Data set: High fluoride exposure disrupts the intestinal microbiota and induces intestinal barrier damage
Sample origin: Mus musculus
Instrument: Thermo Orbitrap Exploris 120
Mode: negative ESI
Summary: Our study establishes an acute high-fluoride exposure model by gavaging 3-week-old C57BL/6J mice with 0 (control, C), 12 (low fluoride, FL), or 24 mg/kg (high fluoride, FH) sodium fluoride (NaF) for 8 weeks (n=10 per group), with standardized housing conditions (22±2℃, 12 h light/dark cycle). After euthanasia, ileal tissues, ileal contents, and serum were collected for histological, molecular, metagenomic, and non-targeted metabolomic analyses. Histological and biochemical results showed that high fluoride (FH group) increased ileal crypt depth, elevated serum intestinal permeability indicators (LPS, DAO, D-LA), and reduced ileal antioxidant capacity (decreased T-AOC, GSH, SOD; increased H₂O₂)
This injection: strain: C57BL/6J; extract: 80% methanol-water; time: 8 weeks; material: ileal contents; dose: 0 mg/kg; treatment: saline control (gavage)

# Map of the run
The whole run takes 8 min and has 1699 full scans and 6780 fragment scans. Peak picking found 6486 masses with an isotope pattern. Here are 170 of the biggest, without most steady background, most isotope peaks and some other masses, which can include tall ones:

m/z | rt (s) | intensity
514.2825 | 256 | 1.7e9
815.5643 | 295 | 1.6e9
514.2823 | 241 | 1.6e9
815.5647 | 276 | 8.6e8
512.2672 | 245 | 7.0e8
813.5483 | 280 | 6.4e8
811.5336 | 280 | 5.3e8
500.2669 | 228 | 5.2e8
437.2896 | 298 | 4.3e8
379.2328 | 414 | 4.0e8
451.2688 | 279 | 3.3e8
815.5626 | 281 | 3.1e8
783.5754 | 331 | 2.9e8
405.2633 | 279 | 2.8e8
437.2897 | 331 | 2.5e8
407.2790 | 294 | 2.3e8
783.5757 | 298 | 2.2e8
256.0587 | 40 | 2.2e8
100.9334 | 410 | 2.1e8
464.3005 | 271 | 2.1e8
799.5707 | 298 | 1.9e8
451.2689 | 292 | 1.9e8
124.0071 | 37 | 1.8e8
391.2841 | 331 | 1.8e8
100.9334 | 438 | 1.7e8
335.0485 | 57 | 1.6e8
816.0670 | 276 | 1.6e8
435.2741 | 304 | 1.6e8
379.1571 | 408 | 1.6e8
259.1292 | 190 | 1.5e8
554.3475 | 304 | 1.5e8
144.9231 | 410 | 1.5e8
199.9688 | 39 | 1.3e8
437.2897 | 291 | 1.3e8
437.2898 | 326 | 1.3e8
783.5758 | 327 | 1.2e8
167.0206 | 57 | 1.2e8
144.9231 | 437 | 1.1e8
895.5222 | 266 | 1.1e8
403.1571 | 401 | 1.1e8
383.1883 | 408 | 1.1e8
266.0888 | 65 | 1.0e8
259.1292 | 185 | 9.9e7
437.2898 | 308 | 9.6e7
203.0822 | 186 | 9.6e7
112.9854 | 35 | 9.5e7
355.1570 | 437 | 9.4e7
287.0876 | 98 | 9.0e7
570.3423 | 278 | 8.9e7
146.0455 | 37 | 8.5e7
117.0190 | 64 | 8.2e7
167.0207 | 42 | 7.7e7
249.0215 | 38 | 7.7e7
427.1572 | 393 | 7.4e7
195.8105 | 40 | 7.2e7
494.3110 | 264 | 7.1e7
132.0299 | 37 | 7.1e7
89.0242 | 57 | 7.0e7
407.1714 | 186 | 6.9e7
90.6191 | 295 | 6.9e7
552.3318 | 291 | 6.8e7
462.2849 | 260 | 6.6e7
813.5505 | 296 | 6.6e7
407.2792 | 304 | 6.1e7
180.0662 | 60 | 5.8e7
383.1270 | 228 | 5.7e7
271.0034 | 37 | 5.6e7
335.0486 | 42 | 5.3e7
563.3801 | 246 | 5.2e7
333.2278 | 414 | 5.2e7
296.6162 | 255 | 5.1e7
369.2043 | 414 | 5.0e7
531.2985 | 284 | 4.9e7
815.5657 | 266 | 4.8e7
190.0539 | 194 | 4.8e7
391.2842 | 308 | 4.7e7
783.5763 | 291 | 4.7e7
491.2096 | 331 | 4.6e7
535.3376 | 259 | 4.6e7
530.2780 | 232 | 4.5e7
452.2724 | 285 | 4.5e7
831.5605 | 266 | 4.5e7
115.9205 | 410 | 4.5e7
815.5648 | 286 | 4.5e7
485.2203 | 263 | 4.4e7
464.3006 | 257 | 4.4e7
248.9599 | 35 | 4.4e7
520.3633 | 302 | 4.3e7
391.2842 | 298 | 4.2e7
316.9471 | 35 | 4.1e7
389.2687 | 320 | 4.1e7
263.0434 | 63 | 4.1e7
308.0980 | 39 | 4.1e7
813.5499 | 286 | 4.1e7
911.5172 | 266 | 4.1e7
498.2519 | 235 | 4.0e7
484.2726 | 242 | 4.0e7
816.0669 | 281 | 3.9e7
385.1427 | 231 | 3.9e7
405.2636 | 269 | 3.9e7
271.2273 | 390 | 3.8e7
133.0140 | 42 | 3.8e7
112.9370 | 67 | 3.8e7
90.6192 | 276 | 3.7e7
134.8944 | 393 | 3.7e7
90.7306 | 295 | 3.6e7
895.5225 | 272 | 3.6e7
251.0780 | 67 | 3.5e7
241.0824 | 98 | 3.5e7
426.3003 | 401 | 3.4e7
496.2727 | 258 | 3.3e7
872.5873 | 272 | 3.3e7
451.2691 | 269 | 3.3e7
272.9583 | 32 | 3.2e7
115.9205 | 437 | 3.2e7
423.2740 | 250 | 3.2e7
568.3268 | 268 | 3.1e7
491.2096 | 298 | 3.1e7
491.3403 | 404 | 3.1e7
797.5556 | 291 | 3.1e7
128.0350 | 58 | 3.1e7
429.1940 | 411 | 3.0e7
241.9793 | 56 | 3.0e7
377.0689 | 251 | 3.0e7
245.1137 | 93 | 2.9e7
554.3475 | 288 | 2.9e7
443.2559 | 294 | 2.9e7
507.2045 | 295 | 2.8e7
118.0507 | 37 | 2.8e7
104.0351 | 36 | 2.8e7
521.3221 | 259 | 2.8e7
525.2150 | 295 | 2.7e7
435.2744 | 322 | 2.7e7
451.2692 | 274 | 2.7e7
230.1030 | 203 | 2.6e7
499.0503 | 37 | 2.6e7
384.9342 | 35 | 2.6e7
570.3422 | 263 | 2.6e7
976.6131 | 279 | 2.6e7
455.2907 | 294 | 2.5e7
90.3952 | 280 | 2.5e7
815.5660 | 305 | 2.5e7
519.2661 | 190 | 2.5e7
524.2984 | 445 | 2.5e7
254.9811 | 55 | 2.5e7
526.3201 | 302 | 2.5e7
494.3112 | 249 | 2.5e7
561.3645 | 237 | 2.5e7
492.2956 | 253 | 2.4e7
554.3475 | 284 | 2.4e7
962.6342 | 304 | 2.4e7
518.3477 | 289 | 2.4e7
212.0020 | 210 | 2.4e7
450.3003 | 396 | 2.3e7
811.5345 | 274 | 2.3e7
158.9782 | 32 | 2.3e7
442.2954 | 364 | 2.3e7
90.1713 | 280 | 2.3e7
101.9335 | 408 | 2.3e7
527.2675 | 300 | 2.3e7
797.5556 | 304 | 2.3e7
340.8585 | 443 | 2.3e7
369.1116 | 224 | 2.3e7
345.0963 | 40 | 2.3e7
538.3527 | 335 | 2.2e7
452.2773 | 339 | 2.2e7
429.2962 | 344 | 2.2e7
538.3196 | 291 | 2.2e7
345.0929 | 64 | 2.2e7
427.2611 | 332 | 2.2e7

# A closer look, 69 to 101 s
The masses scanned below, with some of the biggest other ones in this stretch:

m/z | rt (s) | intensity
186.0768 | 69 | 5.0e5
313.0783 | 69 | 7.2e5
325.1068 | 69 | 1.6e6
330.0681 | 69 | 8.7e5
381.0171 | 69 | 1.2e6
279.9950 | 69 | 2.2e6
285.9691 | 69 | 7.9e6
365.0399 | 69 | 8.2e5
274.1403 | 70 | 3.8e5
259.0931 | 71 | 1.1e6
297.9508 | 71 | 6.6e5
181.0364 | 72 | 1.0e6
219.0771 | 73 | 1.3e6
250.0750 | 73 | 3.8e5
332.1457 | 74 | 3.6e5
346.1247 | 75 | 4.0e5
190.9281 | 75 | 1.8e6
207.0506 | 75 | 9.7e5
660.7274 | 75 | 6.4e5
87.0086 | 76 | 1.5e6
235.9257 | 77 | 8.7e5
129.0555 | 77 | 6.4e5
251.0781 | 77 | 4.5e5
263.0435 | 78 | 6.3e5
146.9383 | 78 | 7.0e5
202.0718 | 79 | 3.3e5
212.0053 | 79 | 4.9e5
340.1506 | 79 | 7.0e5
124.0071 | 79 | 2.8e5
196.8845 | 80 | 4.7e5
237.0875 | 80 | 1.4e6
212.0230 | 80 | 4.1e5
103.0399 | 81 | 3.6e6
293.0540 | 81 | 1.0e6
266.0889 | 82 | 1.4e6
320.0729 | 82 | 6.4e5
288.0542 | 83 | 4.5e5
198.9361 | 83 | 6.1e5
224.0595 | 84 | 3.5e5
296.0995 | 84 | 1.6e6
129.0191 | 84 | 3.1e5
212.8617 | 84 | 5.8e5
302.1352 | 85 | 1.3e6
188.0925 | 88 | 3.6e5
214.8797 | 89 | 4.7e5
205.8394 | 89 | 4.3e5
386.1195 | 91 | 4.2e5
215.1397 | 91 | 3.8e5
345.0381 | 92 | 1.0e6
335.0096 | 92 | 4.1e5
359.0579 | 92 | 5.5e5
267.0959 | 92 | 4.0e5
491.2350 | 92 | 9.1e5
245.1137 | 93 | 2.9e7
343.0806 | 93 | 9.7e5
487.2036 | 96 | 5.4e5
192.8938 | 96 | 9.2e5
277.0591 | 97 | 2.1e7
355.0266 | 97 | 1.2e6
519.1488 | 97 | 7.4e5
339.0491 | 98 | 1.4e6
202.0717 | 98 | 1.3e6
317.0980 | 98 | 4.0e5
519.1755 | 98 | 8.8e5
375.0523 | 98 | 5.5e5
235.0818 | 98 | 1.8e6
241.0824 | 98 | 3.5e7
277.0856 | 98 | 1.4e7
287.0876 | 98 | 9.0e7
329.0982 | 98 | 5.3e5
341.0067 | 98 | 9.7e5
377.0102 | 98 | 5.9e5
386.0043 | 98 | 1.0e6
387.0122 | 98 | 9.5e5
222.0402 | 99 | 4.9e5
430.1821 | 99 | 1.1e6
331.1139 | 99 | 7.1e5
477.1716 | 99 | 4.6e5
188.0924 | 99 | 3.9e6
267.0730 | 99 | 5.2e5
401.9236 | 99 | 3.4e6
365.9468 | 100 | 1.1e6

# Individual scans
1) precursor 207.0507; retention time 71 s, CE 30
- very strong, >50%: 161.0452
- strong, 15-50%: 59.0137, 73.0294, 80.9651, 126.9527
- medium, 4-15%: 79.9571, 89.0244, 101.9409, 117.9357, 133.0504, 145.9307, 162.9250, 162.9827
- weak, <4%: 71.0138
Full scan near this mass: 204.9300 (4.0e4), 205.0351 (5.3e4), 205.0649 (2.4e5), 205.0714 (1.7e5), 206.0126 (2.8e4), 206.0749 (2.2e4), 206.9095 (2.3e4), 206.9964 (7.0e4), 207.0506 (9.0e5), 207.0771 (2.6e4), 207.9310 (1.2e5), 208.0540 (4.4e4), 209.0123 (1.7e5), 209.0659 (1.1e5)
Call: Ion formula C7H11O7-; adduct and structure open.

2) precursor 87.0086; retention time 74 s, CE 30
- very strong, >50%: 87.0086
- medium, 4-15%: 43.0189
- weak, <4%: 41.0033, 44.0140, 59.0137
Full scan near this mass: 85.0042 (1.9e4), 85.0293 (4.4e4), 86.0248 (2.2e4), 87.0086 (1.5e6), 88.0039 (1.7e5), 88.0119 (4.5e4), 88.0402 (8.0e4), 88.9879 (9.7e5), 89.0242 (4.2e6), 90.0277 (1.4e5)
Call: Ion formula C3H3O3-; adduct and structure open.

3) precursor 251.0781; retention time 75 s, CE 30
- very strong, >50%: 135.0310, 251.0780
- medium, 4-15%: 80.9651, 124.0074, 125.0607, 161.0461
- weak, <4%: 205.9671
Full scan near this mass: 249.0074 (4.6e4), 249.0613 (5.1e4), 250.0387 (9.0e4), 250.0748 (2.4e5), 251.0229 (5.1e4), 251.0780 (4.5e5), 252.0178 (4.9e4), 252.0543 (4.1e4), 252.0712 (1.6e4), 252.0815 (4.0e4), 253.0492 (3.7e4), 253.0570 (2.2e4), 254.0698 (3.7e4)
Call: Ion formula C10H11N4O4-; adduct and structure open. Likely class: Purine nucleosides.

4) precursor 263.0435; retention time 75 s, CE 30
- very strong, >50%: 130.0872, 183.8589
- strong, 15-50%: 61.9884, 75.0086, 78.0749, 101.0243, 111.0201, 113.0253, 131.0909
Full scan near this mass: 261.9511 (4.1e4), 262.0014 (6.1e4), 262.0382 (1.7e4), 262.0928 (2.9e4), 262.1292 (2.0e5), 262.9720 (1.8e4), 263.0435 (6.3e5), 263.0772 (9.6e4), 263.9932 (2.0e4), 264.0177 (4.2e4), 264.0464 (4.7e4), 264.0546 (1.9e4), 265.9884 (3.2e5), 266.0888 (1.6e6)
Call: Ion formula C9H12ClN2O5-; adduct and structure open.

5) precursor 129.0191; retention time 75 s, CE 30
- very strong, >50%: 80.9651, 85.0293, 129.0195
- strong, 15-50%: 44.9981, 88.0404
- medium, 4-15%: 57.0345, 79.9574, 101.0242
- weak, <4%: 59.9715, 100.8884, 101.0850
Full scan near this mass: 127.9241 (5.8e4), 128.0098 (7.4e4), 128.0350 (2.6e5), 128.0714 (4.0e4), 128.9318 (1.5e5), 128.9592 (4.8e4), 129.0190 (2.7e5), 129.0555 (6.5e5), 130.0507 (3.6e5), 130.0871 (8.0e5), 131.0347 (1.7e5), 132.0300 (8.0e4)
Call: Ion C5H5O4-, likely [M-H]- of C5H6O4; structure open.
Ranked candidates for C5H6O4 [M-H]-:
- 2-methyl-3,4-dioxobutanoic acid, CC(C(=O)O)C(=O)C=O: 0.07
- Citraconic acid, CC(=CC(=O)O)C(=O)O: 0.06
- other: 0.87

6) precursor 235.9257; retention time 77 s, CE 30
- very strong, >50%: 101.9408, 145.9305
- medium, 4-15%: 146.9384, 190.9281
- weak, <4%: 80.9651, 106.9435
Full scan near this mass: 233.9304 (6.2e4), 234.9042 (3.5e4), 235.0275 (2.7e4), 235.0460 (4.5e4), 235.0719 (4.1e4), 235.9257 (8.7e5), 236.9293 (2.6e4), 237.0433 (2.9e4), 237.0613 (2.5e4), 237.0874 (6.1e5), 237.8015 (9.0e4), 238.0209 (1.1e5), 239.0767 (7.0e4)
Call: Reads as inorganic or metal-containing ion.

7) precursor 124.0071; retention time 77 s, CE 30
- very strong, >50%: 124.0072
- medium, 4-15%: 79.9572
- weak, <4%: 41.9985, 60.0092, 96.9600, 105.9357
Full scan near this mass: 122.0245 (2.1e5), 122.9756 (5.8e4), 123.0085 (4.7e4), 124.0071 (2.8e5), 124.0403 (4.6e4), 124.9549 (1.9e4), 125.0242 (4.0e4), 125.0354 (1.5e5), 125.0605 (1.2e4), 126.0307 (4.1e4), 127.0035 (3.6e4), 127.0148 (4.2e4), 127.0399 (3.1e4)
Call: Likely Taurine, NCCS(=O)(=O)O or a close isomer (C2H7NO3S, [M-H]-).
Ranked candidates for C2H7NO3S [M-H]-:
- Taurine, NCCS(=O)(=O)O: 0.39
- dimethylsulfamic acid, CN(C)S(=O)(=O)O: 0.11
- other: 0.50

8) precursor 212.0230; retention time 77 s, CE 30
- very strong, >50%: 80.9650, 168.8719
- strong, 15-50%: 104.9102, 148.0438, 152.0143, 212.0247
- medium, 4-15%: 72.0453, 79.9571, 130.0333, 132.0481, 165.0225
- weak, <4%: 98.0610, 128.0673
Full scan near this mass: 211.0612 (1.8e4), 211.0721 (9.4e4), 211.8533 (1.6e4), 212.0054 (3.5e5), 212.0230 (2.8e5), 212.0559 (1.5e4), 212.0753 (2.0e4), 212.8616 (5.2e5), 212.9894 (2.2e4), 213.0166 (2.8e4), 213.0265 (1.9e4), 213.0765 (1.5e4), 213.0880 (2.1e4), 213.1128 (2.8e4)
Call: Best ion formula, uncertain: C5H10NO6S-. The spectrum may be mixed.

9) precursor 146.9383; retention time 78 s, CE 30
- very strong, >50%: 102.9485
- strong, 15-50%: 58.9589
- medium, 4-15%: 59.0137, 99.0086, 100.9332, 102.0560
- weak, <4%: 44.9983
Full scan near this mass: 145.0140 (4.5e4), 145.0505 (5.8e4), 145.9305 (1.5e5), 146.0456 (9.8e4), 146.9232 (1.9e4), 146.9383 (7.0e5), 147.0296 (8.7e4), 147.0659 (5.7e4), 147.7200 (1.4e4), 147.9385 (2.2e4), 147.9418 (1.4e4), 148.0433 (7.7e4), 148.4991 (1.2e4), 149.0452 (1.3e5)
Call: Probably not a sample metabolite as such: iron adduct ion, FeC2H3O4-.

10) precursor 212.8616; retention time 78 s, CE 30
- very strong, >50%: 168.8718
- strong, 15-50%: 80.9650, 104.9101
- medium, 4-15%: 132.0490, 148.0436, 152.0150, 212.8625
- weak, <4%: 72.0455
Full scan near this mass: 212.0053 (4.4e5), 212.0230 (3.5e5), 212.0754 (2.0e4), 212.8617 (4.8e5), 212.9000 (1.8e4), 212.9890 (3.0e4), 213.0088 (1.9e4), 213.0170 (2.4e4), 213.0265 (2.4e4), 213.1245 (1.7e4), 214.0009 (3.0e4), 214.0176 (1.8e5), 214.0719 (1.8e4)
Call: Reads as inorganic or metal-containing ion.

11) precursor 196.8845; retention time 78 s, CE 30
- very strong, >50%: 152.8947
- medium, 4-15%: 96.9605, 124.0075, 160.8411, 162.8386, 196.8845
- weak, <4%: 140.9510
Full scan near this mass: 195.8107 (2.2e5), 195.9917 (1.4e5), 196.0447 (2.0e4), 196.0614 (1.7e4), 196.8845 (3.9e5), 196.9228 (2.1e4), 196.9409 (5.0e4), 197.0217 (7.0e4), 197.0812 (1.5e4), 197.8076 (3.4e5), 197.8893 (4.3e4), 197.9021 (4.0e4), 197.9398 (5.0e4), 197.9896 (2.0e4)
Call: Reads as inorganic or metal-containing ion.

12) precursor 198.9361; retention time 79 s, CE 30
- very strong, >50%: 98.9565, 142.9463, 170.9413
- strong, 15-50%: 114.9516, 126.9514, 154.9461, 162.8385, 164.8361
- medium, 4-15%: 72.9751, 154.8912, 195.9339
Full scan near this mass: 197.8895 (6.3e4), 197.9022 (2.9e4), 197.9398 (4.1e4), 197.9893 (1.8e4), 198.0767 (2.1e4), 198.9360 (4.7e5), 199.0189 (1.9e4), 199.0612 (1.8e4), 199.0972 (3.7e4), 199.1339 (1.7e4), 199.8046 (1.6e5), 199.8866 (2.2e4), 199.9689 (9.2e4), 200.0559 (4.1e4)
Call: Reads as inorganic or metal-containing ion.

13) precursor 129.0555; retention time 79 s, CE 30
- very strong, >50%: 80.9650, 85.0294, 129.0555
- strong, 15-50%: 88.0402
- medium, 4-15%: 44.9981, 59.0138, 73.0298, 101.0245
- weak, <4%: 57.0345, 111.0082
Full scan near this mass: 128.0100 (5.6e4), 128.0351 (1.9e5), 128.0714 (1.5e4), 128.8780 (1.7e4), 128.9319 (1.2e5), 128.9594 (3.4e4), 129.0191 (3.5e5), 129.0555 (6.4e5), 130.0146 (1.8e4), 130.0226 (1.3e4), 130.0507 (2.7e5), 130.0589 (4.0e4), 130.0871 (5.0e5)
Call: Ion C6H9O3-, likely [M-H]- of C6H10O3; structure open.
Ranked candidates for C6H10O3 [M-H]-:
- (Hydroxyethyl)methacrylate, C=C(C)C(=O)OCCO: 0.22
- other: 0.78

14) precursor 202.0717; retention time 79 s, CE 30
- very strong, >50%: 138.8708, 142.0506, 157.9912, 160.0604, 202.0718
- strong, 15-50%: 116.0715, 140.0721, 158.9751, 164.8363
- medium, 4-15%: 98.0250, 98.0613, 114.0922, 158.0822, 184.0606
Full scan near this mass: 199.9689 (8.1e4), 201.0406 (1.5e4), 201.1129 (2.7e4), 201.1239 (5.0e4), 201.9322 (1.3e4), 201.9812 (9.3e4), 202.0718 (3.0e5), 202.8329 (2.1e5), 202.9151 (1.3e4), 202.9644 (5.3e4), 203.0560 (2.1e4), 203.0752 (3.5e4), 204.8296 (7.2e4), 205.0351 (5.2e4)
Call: Mass differences fit C2H2O to 160.0604, C2H4O2 to 142.0506. Ion formula C8H12NO5-; adduct and structure open. The spectrum may be mixed.

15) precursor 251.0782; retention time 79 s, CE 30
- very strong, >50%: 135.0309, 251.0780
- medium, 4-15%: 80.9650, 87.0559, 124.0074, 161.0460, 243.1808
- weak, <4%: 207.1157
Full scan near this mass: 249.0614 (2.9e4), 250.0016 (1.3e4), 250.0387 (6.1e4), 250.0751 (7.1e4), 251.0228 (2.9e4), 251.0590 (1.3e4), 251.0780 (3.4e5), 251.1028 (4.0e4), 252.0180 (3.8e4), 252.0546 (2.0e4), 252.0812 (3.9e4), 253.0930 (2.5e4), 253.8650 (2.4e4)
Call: Tentatively Deoxyinosine, O=c1[nH]cnc2c1ncn2C1CC(O)C(CO)O1 (C10H12N4O4, [M-H]-). Likely class: Purine nucleosides.
Ranked candidates for C10H12N4O4 [M-H]-:
- Deoxyinosine, O=c1[nH]cnc2c1ncn2C1CC(O)C(CO)O1: 0.60
- 1-[4-hydroxy-5-(hydroxymethyl)oxolan-2-yl]-7H-purin-6-one, O=c1c2[nH]cnc2ncn1C1CC(O)C(CO)O1: 0.03
- other: 0.37

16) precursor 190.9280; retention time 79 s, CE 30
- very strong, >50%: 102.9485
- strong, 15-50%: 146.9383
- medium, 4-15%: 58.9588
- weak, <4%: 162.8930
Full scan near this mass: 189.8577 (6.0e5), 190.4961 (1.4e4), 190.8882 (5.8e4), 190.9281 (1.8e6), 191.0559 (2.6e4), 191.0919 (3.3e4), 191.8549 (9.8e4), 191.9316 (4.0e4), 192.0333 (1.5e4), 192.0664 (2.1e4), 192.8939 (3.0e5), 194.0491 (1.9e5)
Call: Reads as inorganic or metal-containing ion.

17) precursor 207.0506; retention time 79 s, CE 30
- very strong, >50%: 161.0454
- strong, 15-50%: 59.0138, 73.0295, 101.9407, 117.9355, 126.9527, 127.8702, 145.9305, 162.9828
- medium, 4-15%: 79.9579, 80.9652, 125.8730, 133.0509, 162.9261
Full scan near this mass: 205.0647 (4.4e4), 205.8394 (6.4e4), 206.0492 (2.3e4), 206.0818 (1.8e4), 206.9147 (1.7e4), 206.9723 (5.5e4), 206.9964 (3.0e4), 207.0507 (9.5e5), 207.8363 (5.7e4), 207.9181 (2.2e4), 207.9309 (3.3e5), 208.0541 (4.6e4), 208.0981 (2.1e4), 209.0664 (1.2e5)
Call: Mass differences fit CH2O2 to 161.0454, C2H2O3 to 133.0509. Ion formula C7H11O7-; adduct and structure open. A better scan would help confirm this. Much of the strong signal is not assigned to this ion.

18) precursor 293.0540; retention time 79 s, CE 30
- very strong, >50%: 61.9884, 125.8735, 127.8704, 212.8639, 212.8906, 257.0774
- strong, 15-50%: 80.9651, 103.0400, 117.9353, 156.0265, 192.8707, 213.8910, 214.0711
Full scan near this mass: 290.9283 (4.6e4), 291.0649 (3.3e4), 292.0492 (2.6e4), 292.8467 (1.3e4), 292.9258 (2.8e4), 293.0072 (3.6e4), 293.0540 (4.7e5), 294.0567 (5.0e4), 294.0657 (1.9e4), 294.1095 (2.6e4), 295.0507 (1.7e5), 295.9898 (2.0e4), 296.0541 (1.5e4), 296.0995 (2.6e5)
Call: Mass differences fit HCl to 257.0774. Ion formula C10H14ClN2O6-; adduct and structure open. A better scan would help confirm this. Much of the strong signal is not assigned to this ion.

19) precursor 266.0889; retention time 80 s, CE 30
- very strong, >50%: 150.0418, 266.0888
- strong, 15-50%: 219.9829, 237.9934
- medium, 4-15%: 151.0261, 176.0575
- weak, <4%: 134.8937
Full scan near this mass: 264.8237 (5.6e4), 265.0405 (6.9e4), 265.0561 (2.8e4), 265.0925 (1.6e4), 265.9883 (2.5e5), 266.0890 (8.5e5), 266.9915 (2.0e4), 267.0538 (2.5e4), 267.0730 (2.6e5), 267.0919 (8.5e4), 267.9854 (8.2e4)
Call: Tentatively 2'-Deoxyguanosine, N=c1nc(O)c2ncn(C3CC(O)C(CO)O3)c2[nH]1 (C10H13N5O4, [M-H]-).
Ranked candidates for C10H13N5O4 [M-H]-:
- 2'-Deoxyguanosine, N=c1nc(O)c2ncn(C3CC(O)C(CO)O3)c2[nH]1: 0.65
- O=c1[nH]c(NC2CC(O)C(CO)O2)nc2nc[nH]c12: 0.06
- other: 0.29

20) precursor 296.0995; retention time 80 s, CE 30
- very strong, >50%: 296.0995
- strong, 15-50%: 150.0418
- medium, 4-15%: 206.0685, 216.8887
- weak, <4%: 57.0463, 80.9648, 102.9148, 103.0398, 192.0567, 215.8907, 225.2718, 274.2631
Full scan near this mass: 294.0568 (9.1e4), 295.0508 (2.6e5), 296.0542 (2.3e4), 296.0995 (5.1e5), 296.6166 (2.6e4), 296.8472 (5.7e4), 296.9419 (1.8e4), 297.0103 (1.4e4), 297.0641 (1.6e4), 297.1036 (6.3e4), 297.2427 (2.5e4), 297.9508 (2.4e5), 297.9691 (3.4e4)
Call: Mass differences fit C6H10O4 to 150.0418. Ion C11H14N5O5-, likely [M-H]- of C11H15N5O5; structure open. A better scan would help confirm this.

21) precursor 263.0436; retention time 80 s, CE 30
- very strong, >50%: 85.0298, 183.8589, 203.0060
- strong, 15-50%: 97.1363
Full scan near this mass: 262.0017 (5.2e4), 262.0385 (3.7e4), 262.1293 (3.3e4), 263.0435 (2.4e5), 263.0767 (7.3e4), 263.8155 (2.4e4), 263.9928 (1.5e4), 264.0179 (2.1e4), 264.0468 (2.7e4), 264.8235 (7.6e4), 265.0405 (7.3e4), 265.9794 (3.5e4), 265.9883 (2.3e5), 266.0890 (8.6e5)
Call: Ion formula C9H12ClN2O5-; adduct and structure open. A better scan would help confirm this. Much of the strong signal is not assigned to this ion.

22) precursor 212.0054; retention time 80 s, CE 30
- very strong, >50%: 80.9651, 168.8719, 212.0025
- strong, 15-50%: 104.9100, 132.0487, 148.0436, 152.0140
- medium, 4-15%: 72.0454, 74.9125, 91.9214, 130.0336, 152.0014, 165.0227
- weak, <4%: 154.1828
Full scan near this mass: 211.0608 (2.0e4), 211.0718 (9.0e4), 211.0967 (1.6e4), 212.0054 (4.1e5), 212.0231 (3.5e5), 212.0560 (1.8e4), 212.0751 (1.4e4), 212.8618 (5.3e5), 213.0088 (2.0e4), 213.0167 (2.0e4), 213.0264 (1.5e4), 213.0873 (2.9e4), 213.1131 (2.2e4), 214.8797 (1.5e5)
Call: Mass differences fit SO3 to 132.0487. No formula scored well. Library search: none.

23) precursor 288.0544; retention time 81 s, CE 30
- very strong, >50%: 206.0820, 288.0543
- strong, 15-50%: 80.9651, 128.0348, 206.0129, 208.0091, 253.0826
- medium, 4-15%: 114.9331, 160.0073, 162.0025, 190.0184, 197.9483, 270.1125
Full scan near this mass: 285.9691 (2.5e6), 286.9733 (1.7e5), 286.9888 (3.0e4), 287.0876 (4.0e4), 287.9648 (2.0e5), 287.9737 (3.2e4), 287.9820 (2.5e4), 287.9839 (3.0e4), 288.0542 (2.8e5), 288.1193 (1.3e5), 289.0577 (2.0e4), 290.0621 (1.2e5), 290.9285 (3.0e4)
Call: Best ion formula, uncertain: C11H14NO6S-. The spectrum may be mixed.

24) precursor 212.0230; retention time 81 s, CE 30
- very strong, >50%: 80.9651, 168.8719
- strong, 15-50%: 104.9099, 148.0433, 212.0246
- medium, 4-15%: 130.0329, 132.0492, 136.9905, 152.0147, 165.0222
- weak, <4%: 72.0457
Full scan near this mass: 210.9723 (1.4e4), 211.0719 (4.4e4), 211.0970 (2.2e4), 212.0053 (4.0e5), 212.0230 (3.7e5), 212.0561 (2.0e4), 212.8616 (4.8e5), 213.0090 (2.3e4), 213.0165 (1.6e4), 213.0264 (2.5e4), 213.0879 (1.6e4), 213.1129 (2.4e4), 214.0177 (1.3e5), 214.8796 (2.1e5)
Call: Best ion formula, uncertain: C5H10NO6S-. The spectrum may be mixed.

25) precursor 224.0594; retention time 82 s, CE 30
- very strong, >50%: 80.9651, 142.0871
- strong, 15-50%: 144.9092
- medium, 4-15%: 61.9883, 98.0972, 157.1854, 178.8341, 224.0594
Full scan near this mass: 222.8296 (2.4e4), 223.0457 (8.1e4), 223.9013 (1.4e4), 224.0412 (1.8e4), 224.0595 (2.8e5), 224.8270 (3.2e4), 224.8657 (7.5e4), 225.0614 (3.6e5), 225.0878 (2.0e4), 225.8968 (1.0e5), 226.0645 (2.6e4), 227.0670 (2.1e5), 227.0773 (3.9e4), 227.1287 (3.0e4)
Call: No formula scored well. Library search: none.

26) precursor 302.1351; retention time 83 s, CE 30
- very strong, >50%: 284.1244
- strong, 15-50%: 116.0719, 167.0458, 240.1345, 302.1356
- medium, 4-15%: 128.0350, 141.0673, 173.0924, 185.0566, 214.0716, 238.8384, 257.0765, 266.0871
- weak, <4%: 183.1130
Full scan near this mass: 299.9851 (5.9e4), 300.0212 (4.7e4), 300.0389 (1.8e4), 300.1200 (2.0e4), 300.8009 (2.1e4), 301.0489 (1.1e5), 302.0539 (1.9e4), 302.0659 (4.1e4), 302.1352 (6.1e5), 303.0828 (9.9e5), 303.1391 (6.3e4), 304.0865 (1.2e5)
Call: Mass differences fit H2O to 284.1244, C5H7NO3 to 173.0924. Tentatively Glu-Gly-Val, CC(C)C(NC(=O)CNC(=O)C(N)CCC(=O)O)C(=O)O or a related isomer (C12H21N3O6, [M-H]-).
Ranked candidates for C12H21N3O6 [M-H]-:
- Glu-Gly-Val, CC(C)C(NC(=O)CNC(=O)C(N)CCC(=O)O)C(=O)O: 0.34
- other: 0.66

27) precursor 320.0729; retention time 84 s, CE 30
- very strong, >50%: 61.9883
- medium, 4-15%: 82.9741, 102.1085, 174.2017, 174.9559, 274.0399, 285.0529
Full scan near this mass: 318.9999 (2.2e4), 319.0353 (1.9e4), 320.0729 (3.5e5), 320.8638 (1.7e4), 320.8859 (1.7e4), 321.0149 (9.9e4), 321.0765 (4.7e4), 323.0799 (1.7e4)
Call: Formula candidates: C10H14N3O9-, score 0.17. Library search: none.

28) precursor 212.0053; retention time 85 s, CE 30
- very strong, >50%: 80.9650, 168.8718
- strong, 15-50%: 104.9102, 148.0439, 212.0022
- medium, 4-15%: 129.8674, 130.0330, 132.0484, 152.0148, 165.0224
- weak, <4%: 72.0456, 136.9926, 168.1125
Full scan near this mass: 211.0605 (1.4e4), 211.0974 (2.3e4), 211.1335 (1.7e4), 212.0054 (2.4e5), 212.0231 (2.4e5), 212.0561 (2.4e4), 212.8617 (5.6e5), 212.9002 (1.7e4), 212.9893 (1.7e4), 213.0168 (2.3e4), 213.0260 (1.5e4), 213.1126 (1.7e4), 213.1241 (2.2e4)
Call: Ion C5H10NO4S2-, likely [M-H]- of C5H11NO4S2; structure open. The spectrum may be mixed.

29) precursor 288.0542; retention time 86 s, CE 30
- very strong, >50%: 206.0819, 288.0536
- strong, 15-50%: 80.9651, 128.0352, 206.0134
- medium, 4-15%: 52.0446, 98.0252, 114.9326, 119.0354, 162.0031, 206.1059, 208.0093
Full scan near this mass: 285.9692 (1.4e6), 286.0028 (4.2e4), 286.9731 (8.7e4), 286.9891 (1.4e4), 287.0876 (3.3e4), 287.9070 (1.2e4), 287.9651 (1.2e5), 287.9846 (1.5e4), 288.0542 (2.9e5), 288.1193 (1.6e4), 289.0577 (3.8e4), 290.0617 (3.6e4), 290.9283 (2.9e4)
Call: Best ion formula, uncertain: C11H14NO6S-.

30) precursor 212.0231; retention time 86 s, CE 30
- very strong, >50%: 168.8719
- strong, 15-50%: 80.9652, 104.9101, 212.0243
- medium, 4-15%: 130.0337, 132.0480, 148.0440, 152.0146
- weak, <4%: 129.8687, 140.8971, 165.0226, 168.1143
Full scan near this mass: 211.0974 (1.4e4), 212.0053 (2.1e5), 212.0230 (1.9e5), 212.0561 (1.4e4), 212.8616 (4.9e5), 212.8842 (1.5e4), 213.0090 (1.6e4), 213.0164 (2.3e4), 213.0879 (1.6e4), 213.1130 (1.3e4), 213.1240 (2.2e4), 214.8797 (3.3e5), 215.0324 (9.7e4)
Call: Best ion formula, uncertain: C5H10NO6S-. Much of the strong signal is not assigned to this ion. The spectrum may be mixed.

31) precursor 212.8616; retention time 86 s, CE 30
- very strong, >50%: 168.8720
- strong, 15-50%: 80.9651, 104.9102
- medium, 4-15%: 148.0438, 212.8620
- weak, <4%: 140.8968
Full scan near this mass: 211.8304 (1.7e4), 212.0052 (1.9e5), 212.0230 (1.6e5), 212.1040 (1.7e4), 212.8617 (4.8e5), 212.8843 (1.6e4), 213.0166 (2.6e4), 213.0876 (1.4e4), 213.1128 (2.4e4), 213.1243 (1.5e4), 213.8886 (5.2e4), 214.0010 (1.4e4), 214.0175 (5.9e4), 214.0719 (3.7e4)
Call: Reads as inorganic or metal-containing ion.

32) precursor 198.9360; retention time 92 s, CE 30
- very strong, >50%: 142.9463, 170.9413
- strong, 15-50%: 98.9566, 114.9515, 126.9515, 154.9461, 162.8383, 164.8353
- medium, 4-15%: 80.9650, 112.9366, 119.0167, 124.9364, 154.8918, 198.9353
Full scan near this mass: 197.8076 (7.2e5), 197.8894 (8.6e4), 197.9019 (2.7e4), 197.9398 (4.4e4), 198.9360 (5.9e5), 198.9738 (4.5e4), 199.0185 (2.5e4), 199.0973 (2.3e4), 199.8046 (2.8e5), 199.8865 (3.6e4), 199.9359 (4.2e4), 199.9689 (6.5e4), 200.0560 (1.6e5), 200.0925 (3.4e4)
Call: Reads as inorganic or metal-containing ion.

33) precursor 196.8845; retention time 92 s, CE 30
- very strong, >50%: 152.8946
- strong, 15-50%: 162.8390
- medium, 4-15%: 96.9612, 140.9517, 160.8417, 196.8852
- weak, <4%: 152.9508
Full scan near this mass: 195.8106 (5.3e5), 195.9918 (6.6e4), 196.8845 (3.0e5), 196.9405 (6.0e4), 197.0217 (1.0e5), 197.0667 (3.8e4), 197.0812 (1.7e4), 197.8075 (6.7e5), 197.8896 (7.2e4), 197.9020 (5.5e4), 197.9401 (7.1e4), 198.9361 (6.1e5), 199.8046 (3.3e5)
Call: Reads as inorganic or metal-containing ion.

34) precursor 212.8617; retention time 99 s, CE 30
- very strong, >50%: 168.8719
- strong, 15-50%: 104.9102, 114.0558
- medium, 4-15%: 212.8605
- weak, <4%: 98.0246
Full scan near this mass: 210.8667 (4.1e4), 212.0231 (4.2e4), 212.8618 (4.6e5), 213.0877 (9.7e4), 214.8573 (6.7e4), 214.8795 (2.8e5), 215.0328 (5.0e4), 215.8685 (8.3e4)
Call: Reads as inorganic or metal-containing ion.

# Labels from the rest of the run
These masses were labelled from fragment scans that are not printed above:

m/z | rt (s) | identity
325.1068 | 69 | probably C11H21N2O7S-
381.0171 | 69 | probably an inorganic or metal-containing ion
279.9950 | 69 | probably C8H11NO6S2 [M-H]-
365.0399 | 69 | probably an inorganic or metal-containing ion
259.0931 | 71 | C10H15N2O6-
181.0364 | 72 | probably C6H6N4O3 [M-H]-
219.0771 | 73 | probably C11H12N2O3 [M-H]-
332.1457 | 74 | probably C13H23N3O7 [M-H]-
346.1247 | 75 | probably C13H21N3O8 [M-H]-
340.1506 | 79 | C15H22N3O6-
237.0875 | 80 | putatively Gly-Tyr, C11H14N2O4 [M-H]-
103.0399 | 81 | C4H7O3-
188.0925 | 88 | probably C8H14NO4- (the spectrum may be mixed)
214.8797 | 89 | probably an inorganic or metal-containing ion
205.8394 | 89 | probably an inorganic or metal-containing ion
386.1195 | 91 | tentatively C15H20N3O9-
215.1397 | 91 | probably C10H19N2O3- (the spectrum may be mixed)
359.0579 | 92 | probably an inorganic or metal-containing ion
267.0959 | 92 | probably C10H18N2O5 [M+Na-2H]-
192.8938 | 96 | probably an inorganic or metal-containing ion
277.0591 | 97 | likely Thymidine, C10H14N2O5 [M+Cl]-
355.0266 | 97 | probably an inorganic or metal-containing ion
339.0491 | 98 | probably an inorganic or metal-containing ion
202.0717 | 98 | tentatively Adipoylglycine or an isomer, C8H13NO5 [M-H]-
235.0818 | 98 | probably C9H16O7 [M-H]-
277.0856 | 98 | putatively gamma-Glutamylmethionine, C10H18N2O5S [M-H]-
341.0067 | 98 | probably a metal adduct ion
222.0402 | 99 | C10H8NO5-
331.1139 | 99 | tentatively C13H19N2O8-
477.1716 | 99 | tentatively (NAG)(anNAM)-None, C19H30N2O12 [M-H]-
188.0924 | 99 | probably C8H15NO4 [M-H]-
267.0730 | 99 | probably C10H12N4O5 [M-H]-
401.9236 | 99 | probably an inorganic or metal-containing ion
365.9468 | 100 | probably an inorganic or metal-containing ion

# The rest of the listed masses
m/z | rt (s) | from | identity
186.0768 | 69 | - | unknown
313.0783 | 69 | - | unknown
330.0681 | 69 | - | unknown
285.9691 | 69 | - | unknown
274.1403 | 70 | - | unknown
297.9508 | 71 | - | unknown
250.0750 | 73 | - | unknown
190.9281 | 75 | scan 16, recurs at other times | probably an inorganic or metal-containing ion (perhaps background, or a peak's tail)
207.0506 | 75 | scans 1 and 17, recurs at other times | C7H11O7- (perhaps background, or a peak's tail)
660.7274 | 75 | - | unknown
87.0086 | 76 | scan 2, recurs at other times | C3H3O3- (perhaps background, or a peak's tail)
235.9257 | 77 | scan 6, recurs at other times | probably an inorganic or metal-containing ion (perhaps background, or a peak's tail)
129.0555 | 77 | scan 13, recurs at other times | probably C6H10O3 [M-H]- (perhaps background, or a peak's tail)
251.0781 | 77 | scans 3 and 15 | tentatively Deoxyinosine, C10H12N4O4 [M-H]-
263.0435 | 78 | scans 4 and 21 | C9H12ClN2O5-
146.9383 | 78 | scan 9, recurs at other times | probably an iron adduct ion (perhaps background, or a peak's tail)
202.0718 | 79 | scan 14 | C8H12NO5- (the spectrum may be mixed)
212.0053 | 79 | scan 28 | probably C5H11NO4S2 [M-H]- (the spectrum may be mixed)
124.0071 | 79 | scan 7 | likely Taurine or an isomer, C2H7NO3S [M-H]-
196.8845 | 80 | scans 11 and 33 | probably an inorganic or metal-containing ion
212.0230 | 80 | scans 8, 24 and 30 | tentatively C5H10NO6S- (the spectrum may be mixed)
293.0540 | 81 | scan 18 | probably C10H14ClN2O6- (the spectrum may be mixed)
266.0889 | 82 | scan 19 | tentatively 2'-Deoxyguanosine, C10H13N5O4 [M-H]-
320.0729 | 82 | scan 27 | unknown
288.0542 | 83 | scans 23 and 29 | tentatively C11H14NO6S- (the spectrum may be mixed)
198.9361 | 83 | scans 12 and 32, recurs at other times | probably an inorganic or metal-containing ion (perhaps background, or a peak's tail)
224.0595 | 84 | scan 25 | unknown
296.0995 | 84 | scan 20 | probably C11H15N5O5 [M-H]-
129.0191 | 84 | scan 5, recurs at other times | probably C5H6O4 [M-H]- (perhaps background, or a peak's tail)
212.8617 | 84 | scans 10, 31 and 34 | probably an inorganic or metal-containing ion
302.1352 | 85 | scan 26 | tentatively Glu-Gly-Val or an isomer, C12H21N3O6 [M-H]-
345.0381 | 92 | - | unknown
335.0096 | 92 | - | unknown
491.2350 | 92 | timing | probably [2M-H]- of the molecule that gives 267.0959 (C10H18N2O5)
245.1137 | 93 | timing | probably [M-H]- of the molecule that gives 267.0959 (C10H18N2O5)
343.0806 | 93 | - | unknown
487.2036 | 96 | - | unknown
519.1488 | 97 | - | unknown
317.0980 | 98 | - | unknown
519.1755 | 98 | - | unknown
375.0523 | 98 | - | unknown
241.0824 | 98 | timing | probably [M-H]- of the molecule that gives 277.0591 (likely Thymidine)
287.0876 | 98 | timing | probably [M+HCOO]- of the molecule that gives 277.0591 (likely Thymidine)
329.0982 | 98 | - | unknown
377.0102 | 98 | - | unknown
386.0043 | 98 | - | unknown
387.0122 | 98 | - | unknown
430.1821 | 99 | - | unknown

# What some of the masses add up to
- At 92 s, 3 masses probably come from one molecule, C10H18N2O5: 267.0959 [M+Na-2H]-, 245.1137 [M-H]- and 491.2350 [2M-H]-.
- At 97 s, 3 masses probably come from one molecule, likely Thymidine (C10H14N2O5): 277.0591 [M+Cl]-, 241.0824 [M-H]- and 287.0876 [M+HCOO]-.